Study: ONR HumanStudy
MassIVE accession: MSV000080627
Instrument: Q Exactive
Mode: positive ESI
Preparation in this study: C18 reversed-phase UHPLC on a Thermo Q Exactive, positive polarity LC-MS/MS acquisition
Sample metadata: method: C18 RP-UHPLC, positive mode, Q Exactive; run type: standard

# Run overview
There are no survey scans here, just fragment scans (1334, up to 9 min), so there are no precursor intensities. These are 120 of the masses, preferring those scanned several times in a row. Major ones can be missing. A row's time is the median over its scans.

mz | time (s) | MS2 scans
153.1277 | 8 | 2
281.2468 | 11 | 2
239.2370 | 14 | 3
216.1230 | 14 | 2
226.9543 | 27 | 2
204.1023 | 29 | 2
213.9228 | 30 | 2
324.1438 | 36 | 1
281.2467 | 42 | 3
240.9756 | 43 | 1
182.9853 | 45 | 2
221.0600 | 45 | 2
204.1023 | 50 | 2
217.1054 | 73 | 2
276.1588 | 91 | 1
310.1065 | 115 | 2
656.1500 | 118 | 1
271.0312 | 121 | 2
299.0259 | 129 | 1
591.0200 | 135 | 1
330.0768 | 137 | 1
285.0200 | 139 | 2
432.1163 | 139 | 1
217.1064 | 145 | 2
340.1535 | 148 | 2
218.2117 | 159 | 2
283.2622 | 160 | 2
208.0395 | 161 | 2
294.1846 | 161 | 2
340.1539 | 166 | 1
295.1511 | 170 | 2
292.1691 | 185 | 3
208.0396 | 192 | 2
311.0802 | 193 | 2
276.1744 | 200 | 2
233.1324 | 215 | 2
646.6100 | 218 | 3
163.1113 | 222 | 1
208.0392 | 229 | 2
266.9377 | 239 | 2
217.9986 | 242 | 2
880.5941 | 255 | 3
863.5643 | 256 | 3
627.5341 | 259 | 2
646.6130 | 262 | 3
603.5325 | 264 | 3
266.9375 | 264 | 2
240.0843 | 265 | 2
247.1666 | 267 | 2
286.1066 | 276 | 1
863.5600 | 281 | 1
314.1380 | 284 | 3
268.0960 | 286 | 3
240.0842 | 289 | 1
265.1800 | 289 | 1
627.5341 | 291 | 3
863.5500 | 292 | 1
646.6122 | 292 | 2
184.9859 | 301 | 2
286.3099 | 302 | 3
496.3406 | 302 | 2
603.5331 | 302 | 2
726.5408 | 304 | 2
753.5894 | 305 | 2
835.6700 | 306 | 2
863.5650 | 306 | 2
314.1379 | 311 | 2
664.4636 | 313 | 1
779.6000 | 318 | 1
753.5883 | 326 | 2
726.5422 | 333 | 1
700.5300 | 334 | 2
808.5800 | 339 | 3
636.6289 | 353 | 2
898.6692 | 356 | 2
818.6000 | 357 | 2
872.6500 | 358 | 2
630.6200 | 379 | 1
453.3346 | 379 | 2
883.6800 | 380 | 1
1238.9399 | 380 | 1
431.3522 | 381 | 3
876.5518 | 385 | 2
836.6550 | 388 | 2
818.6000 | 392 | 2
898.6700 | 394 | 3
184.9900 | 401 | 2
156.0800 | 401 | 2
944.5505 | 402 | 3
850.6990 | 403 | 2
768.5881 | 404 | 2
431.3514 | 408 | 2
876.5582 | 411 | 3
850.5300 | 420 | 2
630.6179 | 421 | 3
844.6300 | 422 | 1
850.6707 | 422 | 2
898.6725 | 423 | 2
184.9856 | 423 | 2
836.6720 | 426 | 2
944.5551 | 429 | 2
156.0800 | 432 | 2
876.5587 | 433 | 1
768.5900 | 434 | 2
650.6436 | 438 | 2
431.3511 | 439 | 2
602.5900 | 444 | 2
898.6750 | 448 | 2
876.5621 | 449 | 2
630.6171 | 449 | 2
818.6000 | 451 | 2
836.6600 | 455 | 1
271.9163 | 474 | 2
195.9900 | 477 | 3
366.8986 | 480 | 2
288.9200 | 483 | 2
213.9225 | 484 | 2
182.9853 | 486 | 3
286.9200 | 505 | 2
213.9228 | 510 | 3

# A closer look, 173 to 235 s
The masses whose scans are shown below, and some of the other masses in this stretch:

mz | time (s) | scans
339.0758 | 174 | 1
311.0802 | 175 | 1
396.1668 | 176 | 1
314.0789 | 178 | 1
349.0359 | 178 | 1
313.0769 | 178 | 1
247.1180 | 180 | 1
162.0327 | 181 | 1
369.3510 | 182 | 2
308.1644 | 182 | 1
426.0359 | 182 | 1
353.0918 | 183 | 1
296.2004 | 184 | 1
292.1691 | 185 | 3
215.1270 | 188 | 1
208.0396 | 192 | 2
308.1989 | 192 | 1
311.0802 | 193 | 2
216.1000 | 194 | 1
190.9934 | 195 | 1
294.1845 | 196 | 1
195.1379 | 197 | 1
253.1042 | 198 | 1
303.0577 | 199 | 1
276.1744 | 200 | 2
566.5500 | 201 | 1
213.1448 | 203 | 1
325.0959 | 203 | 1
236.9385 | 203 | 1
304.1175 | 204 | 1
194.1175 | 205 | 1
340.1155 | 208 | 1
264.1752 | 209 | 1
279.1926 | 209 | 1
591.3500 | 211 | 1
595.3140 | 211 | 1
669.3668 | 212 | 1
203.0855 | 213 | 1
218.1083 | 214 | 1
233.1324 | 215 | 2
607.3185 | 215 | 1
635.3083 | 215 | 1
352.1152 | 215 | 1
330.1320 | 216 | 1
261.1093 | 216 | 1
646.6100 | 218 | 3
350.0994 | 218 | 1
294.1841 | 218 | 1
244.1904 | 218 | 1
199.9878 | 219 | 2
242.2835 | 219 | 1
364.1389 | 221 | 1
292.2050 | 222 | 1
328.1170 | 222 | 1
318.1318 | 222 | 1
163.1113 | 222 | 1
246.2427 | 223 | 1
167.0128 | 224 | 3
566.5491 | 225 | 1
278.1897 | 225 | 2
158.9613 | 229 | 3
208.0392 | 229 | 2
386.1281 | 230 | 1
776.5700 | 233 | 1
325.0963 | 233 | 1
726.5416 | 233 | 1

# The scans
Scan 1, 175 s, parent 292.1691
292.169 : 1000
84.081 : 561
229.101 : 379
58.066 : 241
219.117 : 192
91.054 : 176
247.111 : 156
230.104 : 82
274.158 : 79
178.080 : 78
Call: C20H22NO+; most likely C20H21NO as [M+H]+. No structure assigned. (p = 0.91). Likely class: Dibenzocycloheptenes.
Possible structures for C20H21NO [M+H]+ (probability): CN(C)CCC=C1c2ccccc2C2OC2c2ccccc21 0.24; CN(C)CCC=C1c2ccccc2CC(=O)c2ccccc21 (in silico) 0.14; other 0.62
Annotated peaks: 292.169 C20H22NO+ (precursor); 274.158 C20H20N+; 247.111 C18H15O+; 229.101 C18H13+; 219.117 C17H15+; 91.054 C7H7+; 84.081 C5H10N+; 58.066 C3H8N+

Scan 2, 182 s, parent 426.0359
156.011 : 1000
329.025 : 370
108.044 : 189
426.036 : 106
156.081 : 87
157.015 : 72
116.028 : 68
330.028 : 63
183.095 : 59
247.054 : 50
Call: C15H16N5O4S3+; most likely C15H15N5O4S3 as [M+H]+. No structure assigned. (p = 1.00). Likely class: Benzene and substituted derivatives.
Possible structures for C15H15N5O4S3 [M+H]+ (probability): Cc1nnc(NS(=O)(=O)c2ccc(NS(=O)(=O)c3ccc(N)cc3)cc2)s1 (in silico) 0.22; other 0.78
Annotated peaks: 426.036 C15H16N5O4S3+ (precursor); 247.054 C12H11N2O2S+; 156.081 C11H10N+; 156.011 C6H6NO2S+; 116.028 C3H6N3S+; 108.044 C6H6NO+

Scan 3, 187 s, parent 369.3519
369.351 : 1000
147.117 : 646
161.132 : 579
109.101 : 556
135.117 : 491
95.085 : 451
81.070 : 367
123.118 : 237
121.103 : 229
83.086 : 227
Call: Ion formula C27H45+; adduct and structure open. (p = 1.00).
Annotated peaks: 369.351 C27H45+ (precursor); 161.132 C12H17+; 147.117 C11H15+; 135.117 C10H15+; 123.118 C9H15+; 121.103 C9H13+; 109.101 C8H13+; 95.085 C7H11+; 83.086 C6H11+; 81.070 C6H9+

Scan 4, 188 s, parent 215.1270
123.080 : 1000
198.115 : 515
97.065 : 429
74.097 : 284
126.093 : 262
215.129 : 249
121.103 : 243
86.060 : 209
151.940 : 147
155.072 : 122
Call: Best ion formula, uncertain: C11H19O4+. This scan alone may not settle the call.

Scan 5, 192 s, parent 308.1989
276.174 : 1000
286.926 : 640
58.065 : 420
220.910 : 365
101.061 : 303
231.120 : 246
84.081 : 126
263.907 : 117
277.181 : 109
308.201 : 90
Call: Mass differences fit CH4O to 276.174. By mass alone: 84.081 C5H10N+, 58.065 C3H8N+. No formula scored well. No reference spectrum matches.

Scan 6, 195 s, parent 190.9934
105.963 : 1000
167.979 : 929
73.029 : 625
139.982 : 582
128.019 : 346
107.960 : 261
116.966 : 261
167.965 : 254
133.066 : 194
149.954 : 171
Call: Reads as inorganic or metal-containing ion. (p = 0.80)

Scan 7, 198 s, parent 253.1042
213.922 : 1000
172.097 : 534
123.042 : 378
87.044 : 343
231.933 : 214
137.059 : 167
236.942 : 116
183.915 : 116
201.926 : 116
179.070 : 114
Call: By mass alone: 87.044 C4H7O2+. No formula scored well. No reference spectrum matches.

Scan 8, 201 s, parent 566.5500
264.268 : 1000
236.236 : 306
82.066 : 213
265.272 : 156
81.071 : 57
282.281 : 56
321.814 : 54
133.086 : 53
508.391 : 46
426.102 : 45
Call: Lipid: Cer 36:1;O2 (C36H71NO3, [M+H]+).
Annotated peaks: 282.281 C18H36NO+; 264.268 C18H34N+; 236.236 C16H30N+; 82.066 C5H8N+; 81.071 C6H9+

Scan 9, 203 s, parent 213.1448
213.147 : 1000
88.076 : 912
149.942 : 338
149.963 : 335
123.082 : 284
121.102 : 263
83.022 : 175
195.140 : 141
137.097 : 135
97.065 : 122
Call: Best ion formula, uncertain: C10H22NaO3+. This ion alone may not settle the call. Some main peaks are unassigned, so the spectrum may be mixed.

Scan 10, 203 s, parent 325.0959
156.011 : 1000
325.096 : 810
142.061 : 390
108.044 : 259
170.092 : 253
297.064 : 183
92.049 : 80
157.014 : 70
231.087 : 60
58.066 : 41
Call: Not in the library, but it fragments like sulfacytine (CCn1ccc(NS(=O)(=O)c2ccc(N)cc2)nc1=O) offset by +30.0106 = +CH2O. So [M+H]+ of C13H16N4O4S. The formula is firmer than the structure.
Annotated peaks: 325.096 C13H17N4O4S+ (precursor); 170.092 C7H12N3O2+; 156.011 C6H6NO2S+; 142.061 C5H8N3O2+; 108.044 C6H6NO+; 92.049 C6H6N+

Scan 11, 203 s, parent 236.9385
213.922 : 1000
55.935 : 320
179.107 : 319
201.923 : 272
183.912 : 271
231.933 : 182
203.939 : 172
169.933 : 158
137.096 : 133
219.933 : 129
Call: Reads as inorganic or metal-containing ion. (p = 0.80)

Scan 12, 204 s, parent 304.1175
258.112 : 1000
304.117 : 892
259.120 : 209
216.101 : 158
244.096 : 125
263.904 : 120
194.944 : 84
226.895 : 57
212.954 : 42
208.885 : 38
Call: C16H18NO5+; most likely C16H17NO5 as [M+H]+. No structure assigned. (p = 0.87).
Annotated peaks: 304.117 C16H18NO5+ (precursor); 258.112 C15H16NO3+; 244.096 C14H14NO3+; 216.101 C13H14NO2+

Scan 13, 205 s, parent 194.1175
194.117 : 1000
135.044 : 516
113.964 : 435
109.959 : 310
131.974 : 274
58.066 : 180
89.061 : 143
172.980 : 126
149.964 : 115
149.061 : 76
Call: Best ion formula, uncertain: C11H16NO2+.

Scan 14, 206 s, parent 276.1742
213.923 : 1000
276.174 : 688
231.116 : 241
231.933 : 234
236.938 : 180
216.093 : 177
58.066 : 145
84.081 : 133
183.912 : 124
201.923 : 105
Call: Best ion formula, uncertain: C20H22N+. Some main peaks are unassigned, so the spectrum may be mixed.

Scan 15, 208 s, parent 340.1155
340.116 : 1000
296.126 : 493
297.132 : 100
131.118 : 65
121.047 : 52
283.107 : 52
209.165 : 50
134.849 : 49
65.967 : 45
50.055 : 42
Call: C17H19NNaO5+; most likely C17H19NO5 as [M+Na]+. No structure assigned. This ion alone may not settle the call. (p = 0.81).
Annotated peaks: 340.116 C17H19NNaO5+ (precursor); 296.126 C16H19NNaO3+

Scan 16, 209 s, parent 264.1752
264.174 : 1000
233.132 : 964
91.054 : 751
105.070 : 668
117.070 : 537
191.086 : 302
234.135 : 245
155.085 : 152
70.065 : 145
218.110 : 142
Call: [M+H]+ of C19H21N, probably Nortriptyline, CNCCC=C1c2ccccc2CCc2ccccc21. (p = 0.74). Likely class: Dibenzocycloheptenes.
Possible structures for C19H21N [M+H]+ (probability): Nortriptyline, CNCCC=C1c2ccccc2CCc2ccccc21 0.74; other 0.26
Annotated peaks: 264.174 C19H22N+ (precursor); 233.132 C18H17+; 191.086 C15H11+; 155.085 C12H11+; 117.070 C9H9+; 105.070 C8H9+; 91.054 C7H7+ benzyl/tropylium; 70.065 C4H8N+

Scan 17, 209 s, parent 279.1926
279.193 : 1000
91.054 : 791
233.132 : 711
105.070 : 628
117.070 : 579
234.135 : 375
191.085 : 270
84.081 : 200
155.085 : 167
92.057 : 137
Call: Mass differences fit C2H7N to 234.135. By mass alone: 84.081 C5H10N+. No formula scored well. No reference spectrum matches.

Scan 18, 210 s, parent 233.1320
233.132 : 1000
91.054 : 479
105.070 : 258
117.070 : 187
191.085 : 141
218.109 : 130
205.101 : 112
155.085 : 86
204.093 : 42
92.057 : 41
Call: Ion formula C18H17+; adduct and structure open. (p = 1.00).
Annotated peaks: 233.132 C18H17+ (precursor); 205.101 C16H13+; 191.085 C15H11+; 155.085 C12H11+; 117.070 C9H9+; 105.070 C8H9+; 91.054 C7H7+

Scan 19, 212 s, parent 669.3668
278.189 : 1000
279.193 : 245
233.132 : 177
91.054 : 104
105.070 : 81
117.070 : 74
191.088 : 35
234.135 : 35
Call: Ion formula C42H50N2NaO4+; adduct and structure open. (p = 0.91).
Possible structures for C21H25NO2 [2M+Na]+ (probability): CN(C)CCCC1(OC=O)c2ccccc2CCc2ccccc21 (in silico) 0.15; other 0.85
Annotated peaks: 117.070 C9H9+; 105.070 C8H9+; 91.054 C7H7+

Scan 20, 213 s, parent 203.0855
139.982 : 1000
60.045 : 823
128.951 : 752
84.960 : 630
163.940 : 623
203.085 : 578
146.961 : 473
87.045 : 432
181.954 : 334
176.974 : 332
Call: By mass alone: 87.045 C4H7O2+, 60.045 C2H6NO+. No formula scored well. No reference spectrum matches.

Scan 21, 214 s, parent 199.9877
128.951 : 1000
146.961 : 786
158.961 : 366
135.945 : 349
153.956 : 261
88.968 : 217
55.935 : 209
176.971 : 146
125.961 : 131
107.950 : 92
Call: Reads as inorganic or metal-containing ion. (p = 0.80)

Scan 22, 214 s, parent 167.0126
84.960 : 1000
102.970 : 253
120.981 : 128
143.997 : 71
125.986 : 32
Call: Reads as inorganic or metal-containing ion. (p = 0.80)

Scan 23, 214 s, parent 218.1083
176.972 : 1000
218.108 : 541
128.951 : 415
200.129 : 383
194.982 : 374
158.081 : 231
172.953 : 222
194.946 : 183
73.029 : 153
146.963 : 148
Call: No formula scored well. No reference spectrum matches.

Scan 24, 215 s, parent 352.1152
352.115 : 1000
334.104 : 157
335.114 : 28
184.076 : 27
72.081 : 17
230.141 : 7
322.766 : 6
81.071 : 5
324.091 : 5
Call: C18H19NNaO5+; most likely C18H19NO5 as [M+Na]+. No structure assigned. (p = 0.70).
Annotated peaks: 352.115 C18H19NNaO5+ (precursor); 334.104 C18H17NNaO4+; 184.076 C12H10NO+; 72.081 C4H10N+

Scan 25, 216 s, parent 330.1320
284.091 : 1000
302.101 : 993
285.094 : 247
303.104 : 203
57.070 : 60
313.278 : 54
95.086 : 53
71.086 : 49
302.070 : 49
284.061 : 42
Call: Elutes with scan 24, and the two masses fit one molecule, C18H19NO5, as [M+Na]+ there and [M+H]+ here. So this ion is probably C18H20NO5+.
Annotated peaks: 302.101 C16H16NO5+; 284.091 C16H14NO4+; 95.086 C7H11+; 71.086 C5H11+; 57.070 C4H9+

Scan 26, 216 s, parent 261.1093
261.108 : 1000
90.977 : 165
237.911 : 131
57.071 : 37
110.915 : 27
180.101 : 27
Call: Reads as inorganic or metal-containing ion. This scan alone may not settle the call. (p = 0.78)

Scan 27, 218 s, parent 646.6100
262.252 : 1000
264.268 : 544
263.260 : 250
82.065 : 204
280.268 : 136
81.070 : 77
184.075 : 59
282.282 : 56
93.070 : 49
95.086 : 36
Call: ceramide; Cer 42:3;O2; C42H79NO3; [M+H]+.
Annotated peaks: 264.268 C18H34N+; 262.252 C18H32N+; 93.070 C7H9+; 82.065 C5H8N+; 81.070 C6H9+

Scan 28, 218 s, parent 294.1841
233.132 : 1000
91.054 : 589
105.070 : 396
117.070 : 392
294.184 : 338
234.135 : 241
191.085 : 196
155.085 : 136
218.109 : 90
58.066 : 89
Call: Ion formula C20H24NO+; adduct and structure open. (p = 1.00). Likely class: Dibenzocycloheptenes.
Annotated peaks: 294.184 C20H24NO+ (precursor); 233.132 C18H17+; 191.085 C15H11+; 155.085 C12H11+; 117.070 C9H9+; 105.070 C8H9+; 91.054 C7H7+; 58.066 C3H8N+

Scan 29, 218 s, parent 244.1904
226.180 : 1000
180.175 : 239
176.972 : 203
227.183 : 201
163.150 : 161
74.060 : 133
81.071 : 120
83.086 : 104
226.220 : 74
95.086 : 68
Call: Ion formula C13H26NO3+; adduct and structure open. (p = 1.00).
Annotated peaks: 226.180 C13H24NO2+; 180.175 C12H22N+; 95.086 C7H11+; 83.086 C6H11+; 81.071 C6H9+; 74.060 C3H8NO+

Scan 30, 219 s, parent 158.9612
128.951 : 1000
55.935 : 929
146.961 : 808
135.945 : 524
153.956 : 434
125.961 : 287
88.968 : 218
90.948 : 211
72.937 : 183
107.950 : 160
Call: Reads as inorganic or metal-containing ion. (p = 0.80)

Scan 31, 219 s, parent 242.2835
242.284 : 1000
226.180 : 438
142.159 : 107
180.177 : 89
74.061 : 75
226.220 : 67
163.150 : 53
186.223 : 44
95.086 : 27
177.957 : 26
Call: Ion formula C16H36N+; adduct and structure open. This scan alone may not settle the call.

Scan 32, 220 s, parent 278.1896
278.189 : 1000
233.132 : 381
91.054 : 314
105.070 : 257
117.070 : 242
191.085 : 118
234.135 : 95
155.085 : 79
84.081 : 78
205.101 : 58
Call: Ion formula C20H24N+; adduct and structure open. (p = 1.00). Likely class: Dibenzocycloheptenes.
Annotated peaks: 278.189 C20H24N+ (precursor); 233.132 C18H17+; 205.101 C16H13+; 191.085 C15H11+; 155.085 C12H11+; 117.070 C9H9+; 105.070 C8H9+; 91.054 C7H7+; 84.081 C5H10N+

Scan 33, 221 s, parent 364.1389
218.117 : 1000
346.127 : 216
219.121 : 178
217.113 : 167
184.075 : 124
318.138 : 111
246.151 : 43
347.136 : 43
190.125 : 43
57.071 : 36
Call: C18H22NO7+; most likely C18H21NO7 as [M+H]+. No structure assigned. (p = 0.72).
Annotated peaks: 346.127 C18H20NO6+; 246.151 C15H20NO2+; 218.117 C13H16NO2+; 184.075 C12H10NO+

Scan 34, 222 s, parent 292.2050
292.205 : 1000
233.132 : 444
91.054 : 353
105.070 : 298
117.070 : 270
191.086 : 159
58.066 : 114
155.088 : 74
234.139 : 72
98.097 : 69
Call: C21H26N+; most likely C21H25N as [M+H]+. No structure assigned. (p = 0.97). Likely class: Dibenzocycloheptenes.
Possible structures (probability): CCN(C)CCC=C1c2ccccc2CCc2ccccc21 as [M+H]+ 0.44; CC(C)NCCC=C1c2ccccc2CCc2ccccc21 as [M+H]+ 0.17; C[N+](C)(C)CCC=C1c2ccccc2CCc2ccccc21 as [M]+ 0.06; other 0.33
Annotated peaks: 292.205 C21H26N+ (precursor); 233.132 C18H17+; 191.086 C15H11+; 117.070 C9H9+; 105.070 C8H9+; 98.097 C6H12N+; 91.054 C7H7+; 58.066 C3H8N+

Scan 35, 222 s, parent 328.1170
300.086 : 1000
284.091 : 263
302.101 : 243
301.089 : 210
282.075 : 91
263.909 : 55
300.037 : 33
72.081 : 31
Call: Mass differences fit C2H4 to 300.086. Candidate ion formulas, none certain: C18H18NO5+, score 0.81. If right, neutral C18H17NO5, [M+H]+. Assuming C18H18NO5+: assigned ions: 302.101 C16H16NO5+, 300.086 C16H14NO5+, 284.091 C16H14NO4+, 282.075 C16H12NO4+. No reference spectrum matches.

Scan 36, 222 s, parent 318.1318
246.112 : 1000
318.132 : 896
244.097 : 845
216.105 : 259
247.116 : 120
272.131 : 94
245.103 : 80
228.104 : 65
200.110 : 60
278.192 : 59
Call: C17H20NO5+; most likely C17H19NO5 as [M+H]+. No structure assigned. This scan alone may not settle the call. (p = 0.88).
Annotated peaks: 318.132 C17H20NO5+ (precursor); 246.112 C14H16NO3+; 244.097 C14H14NO3+; 228.104 C14H14NO2+

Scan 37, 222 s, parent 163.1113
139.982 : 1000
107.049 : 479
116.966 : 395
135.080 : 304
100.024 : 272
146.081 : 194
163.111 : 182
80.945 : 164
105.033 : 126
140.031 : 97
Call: Ion formula C11H15O+; adduct and structure open. Some main peaks are unassigned, so the spectrum may be mixed.

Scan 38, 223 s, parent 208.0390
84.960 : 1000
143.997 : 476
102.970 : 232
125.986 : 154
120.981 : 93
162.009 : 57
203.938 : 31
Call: Reads as calcium adduct ion (CaC7H10N3O2+). (p = 0.80)

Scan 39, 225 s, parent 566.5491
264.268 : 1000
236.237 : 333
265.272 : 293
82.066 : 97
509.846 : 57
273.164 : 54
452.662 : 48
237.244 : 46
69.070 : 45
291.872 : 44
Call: C36H72NO3+; most likely C36H71NO3 as [M+H]+. No structure assigned. (p = 0.96). Likely class: Sphingolipids.
Annotated peaks: 264.268 C18H34N+; 236.237 C16H30N+; 82.066 C5H8N+; 69.070 C5H9+

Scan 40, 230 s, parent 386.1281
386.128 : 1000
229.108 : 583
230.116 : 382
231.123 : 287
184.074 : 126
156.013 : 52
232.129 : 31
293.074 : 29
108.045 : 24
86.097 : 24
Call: C18H20N5O3S+; most likely C18H19N5O3S as [M+H]+. No structure assigned. (p = 0.97). Likely class: Benzene and substituted derivatives.
Possible structures for C18H19N5O3S [M+H]+ (probability): Nc1ccc(S(=O)(=O)Nc2nc3ccccc3nc2N2CCOCC2)cc1 0.11; other 0.89
Annotated peaks: 386.128 C18H20N5O3S+ (precursor); 293.074 C17H13N2OS+; 231.123 C12H15N4O+; 229.108 C12H13N4O+; 108.045 C6H6NO+; 86.097 C5H12N+

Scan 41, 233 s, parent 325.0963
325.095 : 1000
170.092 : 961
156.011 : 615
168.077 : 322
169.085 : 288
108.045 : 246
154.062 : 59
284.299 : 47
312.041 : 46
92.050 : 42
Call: C13H17N4O4S+; most likely C13H16N4O4S as [M+H]+. No structure assigned. (p = 0.99). Likely class: Benzene and substituted derivatives.
Possible structures for C13H16N4O4S [M+H]+ (probability): COc1cc(N(C)S(=O)(=O)c2ccc(N)cc2)nc(OC)n1 0.24; COc1cc(OC)nc(N(C)S(=O)(=O)c2ccc(N)cc2)n1 0.06; other 0.70
Annotated peaks: 325.095 C13H17N4O4S+ (precursor); 170.092 C7H12N3O2+; 169.085 C9H13O3+; 168.077 C7H10N3O2+; 156.011 C6H6NO2S+; 154.062 C6H8N3O2+; 108.045 C6H6NO+; 92.050 C6H6N+

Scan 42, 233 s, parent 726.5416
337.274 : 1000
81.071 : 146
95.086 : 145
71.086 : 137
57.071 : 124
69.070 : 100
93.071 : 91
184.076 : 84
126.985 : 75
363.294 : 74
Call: Ion formula C41H77NO7P+; adduct and structure open. (p = 1.00). Likely class: Glycerophospholipids.
Annotated peaks: 337.274 C21H37O3+; 184.076 C12H10NO+; 95.086 C7H11+; 93.071 C7H9+; 81.071 C6H9+; 71.086 C5H11+; 69.070 C5H9+; 57.071 C4H9+

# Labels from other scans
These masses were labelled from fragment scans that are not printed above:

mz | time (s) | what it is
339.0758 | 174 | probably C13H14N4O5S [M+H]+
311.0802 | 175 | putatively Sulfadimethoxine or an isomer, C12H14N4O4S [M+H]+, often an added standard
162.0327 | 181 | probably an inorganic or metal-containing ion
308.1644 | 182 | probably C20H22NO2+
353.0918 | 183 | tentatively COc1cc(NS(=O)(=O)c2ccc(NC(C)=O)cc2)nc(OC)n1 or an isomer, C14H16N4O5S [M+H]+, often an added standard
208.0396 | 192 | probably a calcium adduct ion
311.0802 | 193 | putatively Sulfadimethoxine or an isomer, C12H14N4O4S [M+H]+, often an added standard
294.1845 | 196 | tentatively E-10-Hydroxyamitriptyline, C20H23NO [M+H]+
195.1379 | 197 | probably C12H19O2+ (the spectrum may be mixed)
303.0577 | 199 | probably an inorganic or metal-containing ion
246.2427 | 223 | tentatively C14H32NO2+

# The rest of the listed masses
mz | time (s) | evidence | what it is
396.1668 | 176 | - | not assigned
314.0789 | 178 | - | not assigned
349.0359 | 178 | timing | probably [M+K]+ of the molecule that gives 311.0802 (putatively Sulfadimethoxine or an isomer), often an added standard
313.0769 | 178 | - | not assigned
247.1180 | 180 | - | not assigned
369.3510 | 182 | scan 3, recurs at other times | C27H45+ (perhaps background, or a peak's tail)
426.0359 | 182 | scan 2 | probably C15H15N5O4S3 [M+H]+
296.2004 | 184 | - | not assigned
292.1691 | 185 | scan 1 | probably C20H21NO [M+H]+
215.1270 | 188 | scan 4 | tentatively C11H19O4+
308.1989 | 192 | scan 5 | not assigned
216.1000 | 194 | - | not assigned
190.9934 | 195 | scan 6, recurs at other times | probably an inorganic or metal-containing ion (perhaps background, or a peak's tail)
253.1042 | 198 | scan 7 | not assigned
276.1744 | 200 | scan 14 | tentatively C20H22N+ (the spectrum may be mixed)
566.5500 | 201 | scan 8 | Cer 36:1;O2, C36H71NO3 [M+H]+
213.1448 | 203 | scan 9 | tentatively C10H22NaO3+ (the spectrum may be mixed)
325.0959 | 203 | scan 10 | probably C13H16N4O4S [M+H]+
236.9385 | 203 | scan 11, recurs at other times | probably an inorganic or metal-containing ion (perhaps background, or a peak's tail)
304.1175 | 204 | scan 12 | probably C16H17NO5 [M+H]+
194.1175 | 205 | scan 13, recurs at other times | tentatively C11H16NO2+ (perhaps background, or a peak's tail)
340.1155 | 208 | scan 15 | probably C17H19NO5 [M+Na]+
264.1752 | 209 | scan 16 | likely Nortriptyline, C19H21N [M+H]+
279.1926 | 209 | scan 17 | not assigned
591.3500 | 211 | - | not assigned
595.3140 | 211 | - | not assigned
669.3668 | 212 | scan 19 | C42H50N2NaO4+
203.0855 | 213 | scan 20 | not assigned
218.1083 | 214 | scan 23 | not assigned
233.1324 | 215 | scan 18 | C18H17+
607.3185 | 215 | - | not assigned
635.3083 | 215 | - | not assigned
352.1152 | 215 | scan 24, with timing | probably [M+Na]+ of the molecule that gives 330.1320 (C18H19NO5)
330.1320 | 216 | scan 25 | probably C18H19NO5 [M+H]+
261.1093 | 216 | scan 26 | probably an inorganic or metal-containing ion
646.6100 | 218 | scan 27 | Cer 42:3;O2, C42H79NO3 [M+H]+
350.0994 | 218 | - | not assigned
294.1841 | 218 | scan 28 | C20H24NO+
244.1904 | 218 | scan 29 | C13H26NO3+
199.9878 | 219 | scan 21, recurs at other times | probably an inorganic or metal-containing ion (perhaps background, or a peak's tail)
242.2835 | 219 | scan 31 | probably C16H36N+
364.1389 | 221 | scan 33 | probably C18H21NO7 [M+H]+
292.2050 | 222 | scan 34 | probably C21H25N [M+H]+
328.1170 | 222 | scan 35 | not assigned
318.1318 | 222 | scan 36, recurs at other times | probably C17H19NO5 [M+H]+ (perhaps background, or a peak's tail)
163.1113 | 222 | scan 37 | probably C11H15O+ (the spectrum may be mixed)
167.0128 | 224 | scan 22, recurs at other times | probably an inorganic or metal-containing ion (perhaps background, or a peak's tail)
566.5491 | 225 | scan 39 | probably C36H71NO3 [M+H]+
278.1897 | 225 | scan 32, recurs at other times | C20H24N+ (perhaps background, or a peak's tail)
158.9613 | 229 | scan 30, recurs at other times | probably an inorganic or metal-containing ion (perhaps background, or a peak's tail)
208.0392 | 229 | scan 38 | probably a calcium adduct ion
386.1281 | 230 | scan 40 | probably C18H19N5O3S [M+H]+
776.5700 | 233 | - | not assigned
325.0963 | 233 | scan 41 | probably C13H16N4O4S [M+H]+
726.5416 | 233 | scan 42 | C41H77NO7P+

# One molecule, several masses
- At 175 s, 2 masses probably come from one molecule, putatively Sulfadimethoxine or an isomer (C12H14N4O4S), often an added standard: 311.0802 [M+H]+ and 349.0359 [M+K]+.
- At 216 s, 2 masses probably come from one molecule, C18H19NO5: 330.1320 [M+H]+ and 352.1152 [M+Na]+.